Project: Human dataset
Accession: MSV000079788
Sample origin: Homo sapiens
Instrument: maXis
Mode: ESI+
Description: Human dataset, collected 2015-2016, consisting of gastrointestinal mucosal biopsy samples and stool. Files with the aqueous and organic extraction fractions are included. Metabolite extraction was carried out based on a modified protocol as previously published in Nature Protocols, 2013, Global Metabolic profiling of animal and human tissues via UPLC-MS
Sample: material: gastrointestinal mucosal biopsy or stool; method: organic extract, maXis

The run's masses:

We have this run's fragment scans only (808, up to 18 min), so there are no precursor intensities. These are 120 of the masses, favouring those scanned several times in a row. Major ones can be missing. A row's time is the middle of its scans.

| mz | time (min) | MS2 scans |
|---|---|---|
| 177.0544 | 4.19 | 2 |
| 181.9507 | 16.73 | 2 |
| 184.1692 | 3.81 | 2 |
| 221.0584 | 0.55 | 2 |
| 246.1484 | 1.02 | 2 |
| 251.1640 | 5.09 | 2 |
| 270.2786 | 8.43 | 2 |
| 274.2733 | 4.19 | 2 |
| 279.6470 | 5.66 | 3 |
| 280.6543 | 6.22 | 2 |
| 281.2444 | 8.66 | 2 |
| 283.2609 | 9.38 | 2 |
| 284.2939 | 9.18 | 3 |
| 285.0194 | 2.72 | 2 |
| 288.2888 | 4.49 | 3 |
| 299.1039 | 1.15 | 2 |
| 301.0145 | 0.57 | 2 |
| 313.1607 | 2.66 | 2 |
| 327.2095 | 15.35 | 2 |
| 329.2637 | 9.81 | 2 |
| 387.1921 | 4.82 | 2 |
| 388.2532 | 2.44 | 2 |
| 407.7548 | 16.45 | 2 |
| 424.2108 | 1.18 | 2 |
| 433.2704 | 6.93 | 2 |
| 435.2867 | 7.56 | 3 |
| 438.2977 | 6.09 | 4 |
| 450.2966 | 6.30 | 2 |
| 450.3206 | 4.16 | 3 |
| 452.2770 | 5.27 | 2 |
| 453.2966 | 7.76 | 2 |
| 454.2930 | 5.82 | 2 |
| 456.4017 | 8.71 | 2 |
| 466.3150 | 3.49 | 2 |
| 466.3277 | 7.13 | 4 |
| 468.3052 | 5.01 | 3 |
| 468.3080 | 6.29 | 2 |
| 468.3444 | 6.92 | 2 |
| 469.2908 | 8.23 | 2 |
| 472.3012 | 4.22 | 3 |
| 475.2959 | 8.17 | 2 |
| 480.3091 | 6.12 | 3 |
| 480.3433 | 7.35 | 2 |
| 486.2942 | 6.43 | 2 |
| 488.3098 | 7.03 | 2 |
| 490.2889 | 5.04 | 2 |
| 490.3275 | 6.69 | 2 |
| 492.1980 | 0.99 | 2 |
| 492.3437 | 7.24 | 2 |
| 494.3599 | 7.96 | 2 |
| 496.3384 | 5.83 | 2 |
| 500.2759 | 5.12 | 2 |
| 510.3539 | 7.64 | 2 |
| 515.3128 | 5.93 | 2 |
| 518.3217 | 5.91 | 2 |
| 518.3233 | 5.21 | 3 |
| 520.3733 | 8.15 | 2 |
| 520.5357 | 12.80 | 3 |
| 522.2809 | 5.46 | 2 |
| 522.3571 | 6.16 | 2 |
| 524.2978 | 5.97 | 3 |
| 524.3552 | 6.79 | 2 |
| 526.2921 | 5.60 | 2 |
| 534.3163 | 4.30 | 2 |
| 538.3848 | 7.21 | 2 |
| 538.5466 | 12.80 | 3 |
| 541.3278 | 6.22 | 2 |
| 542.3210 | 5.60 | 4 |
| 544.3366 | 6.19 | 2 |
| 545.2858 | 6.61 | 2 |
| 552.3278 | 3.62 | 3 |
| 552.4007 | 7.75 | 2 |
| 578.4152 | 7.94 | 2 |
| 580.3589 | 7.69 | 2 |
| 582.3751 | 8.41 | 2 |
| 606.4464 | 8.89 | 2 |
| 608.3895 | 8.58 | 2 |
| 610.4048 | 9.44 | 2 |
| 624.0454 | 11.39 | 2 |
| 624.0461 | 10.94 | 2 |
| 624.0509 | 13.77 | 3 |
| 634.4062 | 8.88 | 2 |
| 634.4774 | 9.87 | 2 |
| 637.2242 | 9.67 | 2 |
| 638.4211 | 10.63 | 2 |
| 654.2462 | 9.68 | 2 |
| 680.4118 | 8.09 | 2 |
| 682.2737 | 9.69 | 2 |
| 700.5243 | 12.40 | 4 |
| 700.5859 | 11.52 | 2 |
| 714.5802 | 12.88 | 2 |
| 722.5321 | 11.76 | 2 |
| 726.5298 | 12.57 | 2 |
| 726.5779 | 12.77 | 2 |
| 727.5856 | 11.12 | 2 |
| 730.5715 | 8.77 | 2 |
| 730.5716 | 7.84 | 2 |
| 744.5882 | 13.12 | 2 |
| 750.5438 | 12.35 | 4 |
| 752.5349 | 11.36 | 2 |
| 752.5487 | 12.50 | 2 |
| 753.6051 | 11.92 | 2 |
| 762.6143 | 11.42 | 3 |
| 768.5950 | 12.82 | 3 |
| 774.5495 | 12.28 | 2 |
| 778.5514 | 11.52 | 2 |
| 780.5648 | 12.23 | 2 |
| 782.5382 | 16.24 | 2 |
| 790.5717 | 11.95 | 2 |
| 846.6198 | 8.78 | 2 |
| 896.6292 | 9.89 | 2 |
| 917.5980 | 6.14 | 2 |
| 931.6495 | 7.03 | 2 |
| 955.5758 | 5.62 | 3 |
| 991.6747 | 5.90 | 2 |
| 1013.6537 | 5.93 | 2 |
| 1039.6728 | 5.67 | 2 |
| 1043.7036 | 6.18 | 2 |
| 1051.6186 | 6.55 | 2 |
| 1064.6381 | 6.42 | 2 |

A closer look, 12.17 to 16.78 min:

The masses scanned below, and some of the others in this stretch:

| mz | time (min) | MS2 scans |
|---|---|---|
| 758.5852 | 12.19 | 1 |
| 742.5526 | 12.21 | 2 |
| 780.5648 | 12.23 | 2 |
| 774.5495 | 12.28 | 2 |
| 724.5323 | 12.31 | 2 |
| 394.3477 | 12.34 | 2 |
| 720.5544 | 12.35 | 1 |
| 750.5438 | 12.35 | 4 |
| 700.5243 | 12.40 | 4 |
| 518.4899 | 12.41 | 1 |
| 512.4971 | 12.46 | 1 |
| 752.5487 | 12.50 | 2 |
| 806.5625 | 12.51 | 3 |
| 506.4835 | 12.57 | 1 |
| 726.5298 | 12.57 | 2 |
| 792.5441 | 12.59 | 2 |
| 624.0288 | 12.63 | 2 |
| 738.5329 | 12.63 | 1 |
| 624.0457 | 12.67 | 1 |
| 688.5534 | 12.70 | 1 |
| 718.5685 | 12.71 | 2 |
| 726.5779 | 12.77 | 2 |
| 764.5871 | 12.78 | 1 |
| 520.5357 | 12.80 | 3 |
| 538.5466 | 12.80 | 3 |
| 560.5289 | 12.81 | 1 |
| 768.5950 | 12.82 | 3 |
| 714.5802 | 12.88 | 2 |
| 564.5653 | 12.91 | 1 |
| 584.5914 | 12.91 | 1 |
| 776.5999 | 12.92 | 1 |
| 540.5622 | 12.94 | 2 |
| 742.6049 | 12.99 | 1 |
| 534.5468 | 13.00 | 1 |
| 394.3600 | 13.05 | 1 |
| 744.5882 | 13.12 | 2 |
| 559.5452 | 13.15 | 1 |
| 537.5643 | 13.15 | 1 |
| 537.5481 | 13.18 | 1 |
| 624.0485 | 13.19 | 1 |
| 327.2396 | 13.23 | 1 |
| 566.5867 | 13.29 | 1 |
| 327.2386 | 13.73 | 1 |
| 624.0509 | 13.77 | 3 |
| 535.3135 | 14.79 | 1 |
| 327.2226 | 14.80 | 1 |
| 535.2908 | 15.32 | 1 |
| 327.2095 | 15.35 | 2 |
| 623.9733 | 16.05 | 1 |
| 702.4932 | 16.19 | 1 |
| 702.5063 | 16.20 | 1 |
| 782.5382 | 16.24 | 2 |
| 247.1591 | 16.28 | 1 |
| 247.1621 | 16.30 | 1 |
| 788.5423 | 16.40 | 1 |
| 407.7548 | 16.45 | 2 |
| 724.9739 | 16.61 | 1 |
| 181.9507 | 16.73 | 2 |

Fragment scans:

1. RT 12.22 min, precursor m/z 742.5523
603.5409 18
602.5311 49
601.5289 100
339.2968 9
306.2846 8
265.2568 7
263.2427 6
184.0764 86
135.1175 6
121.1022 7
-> Precursor loses C2H8NO4P to 601.5289. Low-mass fragments fit 135.1175 C10H15+.

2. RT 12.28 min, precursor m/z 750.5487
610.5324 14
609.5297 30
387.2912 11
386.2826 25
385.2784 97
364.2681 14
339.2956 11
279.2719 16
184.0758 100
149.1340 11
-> Precursor loses C2H8NO4P to 609.5297.

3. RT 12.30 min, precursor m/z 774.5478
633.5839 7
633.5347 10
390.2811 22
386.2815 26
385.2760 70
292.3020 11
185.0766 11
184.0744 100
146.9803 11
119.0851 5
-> Ion formula C45H77NO7P+; adduct and structure open. Estimated probability 0.99. Class: Glycerophospholipids.
Fragment ions:
m/z 633.5347 C40H74O3P+
m/z 119.0851 C9H11+

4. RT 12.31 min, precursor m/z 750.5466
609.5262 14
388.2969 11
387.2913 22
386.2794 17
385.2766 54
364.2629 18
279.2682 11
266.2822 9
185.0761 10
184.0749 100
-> Ion formula C43H77NO7P+; adduct and structure open. Estimated probability 0.99. Class: Glycerophospholipids.
Fragment ions:
m/z 364.2629 C25H34NO+
m/z 279.2682 C19H35O+
m/z 266.2822 C18H36N+

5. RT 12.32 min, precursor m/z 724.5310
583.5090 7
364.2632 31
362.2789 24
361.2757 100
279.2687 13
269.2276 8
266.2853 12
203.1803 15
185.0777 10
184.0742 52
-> Best ion formula, uncertain: C41H75NO7P+. Estimated probability 0.87. Class: Glycerophospholipids. A better scan would help confirm this.
Fragment ions:
m/z 583.5090 C39H67O3+
m/z 364.2632 C25H34NO+
m/z 279.2687 C19H35O+

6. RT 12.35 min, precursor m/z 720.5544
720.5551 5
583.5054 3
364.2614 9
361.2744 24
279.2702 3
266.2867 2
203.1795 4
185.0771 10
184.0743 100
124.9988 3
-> Fragments are those of a phosphatidylcholine. Mass fits PC 31:0, C39H78NO8P, as [M+H]+. Only the total of carbons and double bonds is known.

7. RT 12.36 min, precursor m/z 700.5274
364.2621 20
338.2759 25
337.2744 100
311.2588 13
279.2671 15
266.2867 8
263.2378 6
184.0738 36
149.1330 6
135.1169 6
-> Ion formula C39H75NO7P+; adduct and structure open. Estimated probability 1.00. Class: Glycerophospholipids.
Fragment ions:
m/z 279.2671 C19H35O+
m/z 263.2378 C18H31O+
m/z 149.1330 C11H17+
m/z 135.1169 C10H15+

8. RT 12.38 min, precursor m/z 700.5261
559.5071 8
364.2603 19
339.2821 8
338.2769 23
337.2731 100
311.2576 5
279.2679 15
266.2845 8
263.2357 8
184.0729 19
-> Ion formula C39H75NO7P+; adduct and structure open. Estimated probability 1.00. Class: Glycerophospholipids.
Fragment ions:
m/z 559.5071 C37H67O3+
m/z 337.2731 C21H37O3+
m/z 311.2576 C19H35O3+
m/z 279.2679 C19H35O+
m/z 266.2845 C18H36N+
m/z 263.2357 C18H31O+

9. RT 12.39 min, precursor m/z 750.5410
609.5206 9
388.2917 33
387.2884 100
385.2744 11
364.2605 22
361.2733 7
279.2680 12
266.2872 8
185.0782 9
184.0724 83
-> Ion formula C43H77NO7P+; adduct and structure open. Estimated probability 1.00. Class: Glycerophospholipids.
Fragment ions:
m/z 609.5206 C41H69O3+
m/z 387.2884 C25H39O3+
m/z 361.2733 C23H37O3+
m/z 279.2680 C19H35O+

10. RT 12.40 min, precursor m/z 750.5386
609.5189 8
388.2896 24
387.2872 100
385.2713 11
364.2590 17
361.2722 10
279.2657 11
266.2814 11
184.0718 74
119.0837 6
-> Ion formula C43H77NO7P+; adduct and structure open. Estimated probability 1.00. Class: Glycerophospholipids.
Fragment ions:
m/z 387.2872 C25H39O3+
m/z 361.2722 C23H37O3+
m/z 279.2657 C19H35O+
m/z 266.2814 C18H36N+
m/z 119.0837 C9H11+

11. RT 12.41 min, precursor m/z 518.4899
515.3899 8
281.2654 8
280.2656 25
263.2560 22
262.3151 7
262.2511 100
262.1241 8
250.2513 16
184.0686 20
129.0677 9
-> A weak lead: Cer 34:2;O2, C34H65NO3, [M+H-H2O]+. A better scan would help confirm this. Estimated probability 0.57.
Fragment ions:
m/z 262.2511 C18H32N+
m/z 250.2513 C17H32N+

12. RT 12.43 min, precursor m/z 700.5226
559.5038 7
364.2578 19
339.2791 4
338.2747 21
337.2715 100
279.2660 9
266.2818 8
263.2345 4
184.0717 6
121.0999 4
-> Ion formula C39H75NO7P+; adduct and structure open. Estimated probability 0.98. Class: Glycerophospholipids.
Fragment ions:
m/z 559.5038 C37H67O3+
m/z 364.2578 C18H39NO4P+
m/z 337.2715 C21H37O3+
m/z 279.2660 C19H35O+
m/z 266.2818 C18H36N+
m/z 263.2345 C18H31O+
m/z 121.0999 C9H13+

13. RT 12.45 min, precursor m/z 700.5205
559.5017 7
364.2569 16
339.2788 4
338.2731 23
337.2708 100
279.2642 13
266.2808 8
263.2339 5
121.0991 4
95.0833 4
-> Ion C39H75NO7P+, likely [M+H]+ of C39H74NO7P; structure open. Estimated probability 0.94. Class: Glycerophospholipids.
Fragment ions:
m/z 559.5017 C37H67O3+
m/z 364.2569 C18H39NO4P+
m/z 337.2708 C21H37O3+
m/z 266.2808 C18H36N+
m/z 263.2339 C18H31O+

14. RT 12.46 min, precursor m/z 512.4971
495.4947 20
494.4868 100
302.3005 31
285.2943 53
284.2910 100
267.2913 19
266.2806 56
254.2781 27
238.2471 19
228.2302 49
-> Precursor loses H2O to 494.4868.

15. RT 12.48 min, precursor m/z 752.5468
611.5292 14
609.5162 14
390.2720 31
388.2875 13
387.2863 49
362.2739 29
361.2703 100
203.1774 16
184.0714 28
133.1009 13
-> Precursor loses C2H8NO4P to 611.5292. Low-mass fragments fit 133.1009 C10H13+.

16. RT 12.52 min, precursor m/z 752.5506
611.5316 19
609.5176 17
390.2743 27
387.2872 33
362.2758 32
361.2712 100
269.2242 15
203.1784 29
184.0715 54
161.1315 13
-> Ion formula C43H79NO7P+; adduct and structure open. Estimated probability 0.92. Class: Glycerophospholipids.
Fragment ions:
m/z 387.2872 C25H39O3+
m/z 361.2712 C23H37O3+
m/z 269.2242 C20H29+
m/z 203.1784 C15H23+
m/z 161.1315 C12H17+

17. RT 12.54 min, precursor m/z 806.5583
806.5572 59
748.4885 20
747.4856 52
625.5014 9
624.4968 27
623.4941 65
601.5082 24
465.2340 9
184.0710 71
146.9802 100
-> Best ion formula, uncertain: C44H82NNaO8P+. Estimated probability 0.74. Class: Glycerophospholipids.
Fragment ions:
m/z 806.5572 C44H82NNaO8P+ precursor
m/z 747.4856 C41H73NaO8P+ loss of C3H9N
m/z 465.2340 C23H39NaO6P+
m/z 146.9802 C2H5NaO4P+

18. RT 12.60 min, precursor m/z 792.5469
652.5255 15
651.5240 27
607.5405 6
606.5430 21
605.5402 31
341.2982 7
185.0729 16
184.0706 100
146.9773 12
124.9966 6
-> Ion formula C45H79NO8P+; adduct and structure open. Estimated probability 0.97. Class: Glycerophospholipids.
Fragment ions:
m/z 606.5430 C38H72NO4+

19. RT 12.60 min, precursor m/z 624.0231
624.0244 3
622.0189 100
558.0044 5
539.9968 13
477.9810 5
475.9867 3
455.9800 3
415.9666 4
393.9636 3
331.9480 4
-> Likely inorganic or metal-containing ion. Estimated probability 0.80.

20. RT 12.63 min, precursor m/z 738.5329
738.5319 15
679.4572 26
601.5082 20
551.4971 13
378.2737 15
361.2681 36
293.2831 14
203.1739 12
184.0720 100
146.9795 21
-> Best ion formula, uncertain: C40H78NNaO7P+. This ion alone may not settle the call. Estimated probability 0.57.
Fragment ions:
m/z 738.5319 C40H78NNaO7P+ precursor
m/z 361.2681 C21H38NaO3+
m/z 293.2831 C20H37O+

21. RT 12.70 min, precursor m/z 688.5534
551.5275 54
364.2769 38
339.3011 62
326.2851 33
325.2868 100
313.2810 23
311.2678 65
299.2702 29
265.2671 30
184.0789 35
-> Unassigned.

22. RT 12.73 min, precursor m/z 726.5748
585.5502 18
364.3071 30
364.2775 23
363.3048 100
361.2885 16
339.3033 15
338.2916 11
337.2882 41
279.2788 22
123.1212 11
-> Unknown.

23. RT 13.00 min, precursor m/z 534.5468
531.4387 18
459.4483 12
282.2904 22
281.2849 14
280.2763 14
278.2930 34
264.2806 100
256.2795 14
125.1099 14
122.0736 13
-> Unknown.

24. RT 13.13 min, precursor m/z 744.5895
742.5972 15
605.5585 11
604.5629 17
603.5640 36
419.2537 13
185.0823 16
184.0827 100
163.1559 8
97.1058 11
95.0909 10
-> Best ion formula, uncertain: C42H83NO7P+.

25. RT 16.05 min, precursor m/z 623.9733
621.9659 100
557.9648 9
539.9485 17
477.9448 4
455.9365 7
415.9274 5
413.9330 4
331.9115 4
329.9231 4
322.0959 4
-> Likely inorganic or metal-containing ion. Estimated probability 0.80.

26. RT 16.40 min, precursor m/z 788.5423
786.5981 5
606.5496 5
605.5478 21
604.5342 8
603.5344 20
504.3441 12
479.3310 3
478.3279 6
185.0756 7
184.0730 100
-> Ion C42H79NO10P+, likely [M+H]+ of C42H78NO10P; structure open. Estimated probability 0.94. Class: Glycerophospholipids.
Fragment ions:
m/z 605.5478 C39H73O4+
m/z 603.5344 C39H71O4+
m/z 504.3441 C26H51NO6P+
m/z 478.3279 C24H49NO6P+

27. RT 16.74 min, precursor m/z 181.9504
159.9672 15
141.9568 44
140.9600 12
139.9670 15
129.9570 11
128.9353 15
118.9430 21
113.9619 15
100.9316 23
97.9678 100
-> Likely inorganic or metal-containing ion. A better scan would help confirm this. Estimated probability 0.78.

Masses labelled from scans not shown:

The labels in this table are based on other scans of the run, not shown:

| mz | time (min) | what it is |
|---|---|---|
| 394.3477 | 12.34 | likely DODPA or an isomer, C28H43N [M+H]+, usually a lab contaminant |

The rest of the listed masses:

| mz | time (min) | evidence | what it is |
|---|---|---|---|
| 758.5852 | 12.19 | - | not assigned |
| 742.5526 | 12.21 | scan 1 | not assigned |
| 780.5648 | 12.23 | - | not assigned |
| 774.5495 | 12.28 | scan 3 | C45H77NO7P+ |
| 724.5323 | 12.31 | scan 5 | tentatively C41H75NO7P+ |
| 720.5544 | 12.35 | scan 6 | PC 31:0, C39H78NO8P [M+H]+ |
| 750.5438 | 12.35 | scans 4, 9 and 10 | C43H77NO7P+ |
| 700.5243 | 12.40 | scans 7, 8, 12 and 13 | probably C39H74NO7P [M+H]+ |
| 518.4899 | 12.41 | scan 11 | tentatively Cer 34:2;O2, C34H65NO3 [M+H-H2O]+ |
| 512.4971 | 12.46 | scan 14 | not assigned |
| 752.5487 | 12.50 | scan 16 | C43H79NO7P+ |
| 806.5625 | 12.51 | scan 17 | tentatively C44H82NNaO8P+ |
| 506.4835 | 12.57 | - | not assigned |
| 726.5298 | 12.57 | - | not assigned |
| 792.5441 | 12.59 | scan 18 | C45H79NO8P+ |
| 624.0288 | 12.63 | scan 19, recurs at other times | probably an inorganic or metal-containing ion (perhaps background, or a peak's tail) |
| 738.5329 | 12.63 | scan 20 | tentatively C40H78NNaO7P+ |
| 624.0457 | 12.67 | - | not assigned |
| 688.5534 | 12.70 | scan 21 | not assigned |
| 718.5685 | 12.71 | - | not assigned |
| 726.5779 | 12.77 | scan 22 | not assigned |
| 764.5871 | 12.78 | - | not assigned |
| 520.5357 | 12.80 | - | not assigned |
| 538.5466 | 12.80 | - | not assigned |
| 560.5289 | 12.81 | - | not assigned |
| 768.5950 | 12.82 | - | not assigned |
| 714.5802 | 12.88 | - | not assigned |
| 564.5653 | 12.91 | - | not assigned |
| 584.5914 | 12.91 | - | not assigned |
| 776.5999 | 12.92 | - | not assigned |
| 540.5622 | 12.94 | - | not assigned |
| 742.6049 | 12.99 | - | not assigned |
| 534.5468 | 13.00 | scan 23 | not assigned |
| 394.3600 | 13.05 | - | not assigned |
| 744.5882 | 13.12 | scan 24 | tentatively C42H83NO7P+ |
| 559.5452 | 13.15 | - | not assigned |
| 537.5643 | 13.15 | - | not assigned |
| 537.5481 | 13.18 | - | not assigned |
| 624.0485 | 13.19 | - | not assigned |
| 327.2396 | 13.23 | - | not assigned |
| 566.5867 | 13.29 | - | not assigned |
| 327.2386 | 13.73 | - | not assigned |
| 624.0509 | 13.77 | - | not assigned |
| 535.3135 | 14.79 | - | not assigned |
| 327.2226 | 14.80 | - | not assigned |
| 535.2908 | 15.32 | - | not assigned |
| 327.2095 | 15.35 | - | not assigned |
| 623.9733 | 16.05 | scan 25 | probably an inorganic or metal-containing ion |
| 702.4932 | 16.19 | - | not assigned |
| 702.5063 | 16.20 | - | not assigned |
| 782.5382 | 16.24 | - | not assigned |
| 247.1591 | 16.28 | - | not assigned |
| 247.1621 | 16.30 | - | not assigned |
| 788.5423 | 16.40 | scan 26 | probably C42H78NO10P [M+H]+ |
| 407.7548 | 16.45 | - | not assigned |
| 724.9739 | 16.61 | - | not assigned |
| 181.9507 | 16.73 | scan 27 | probably an inorganic or metal-containing ion |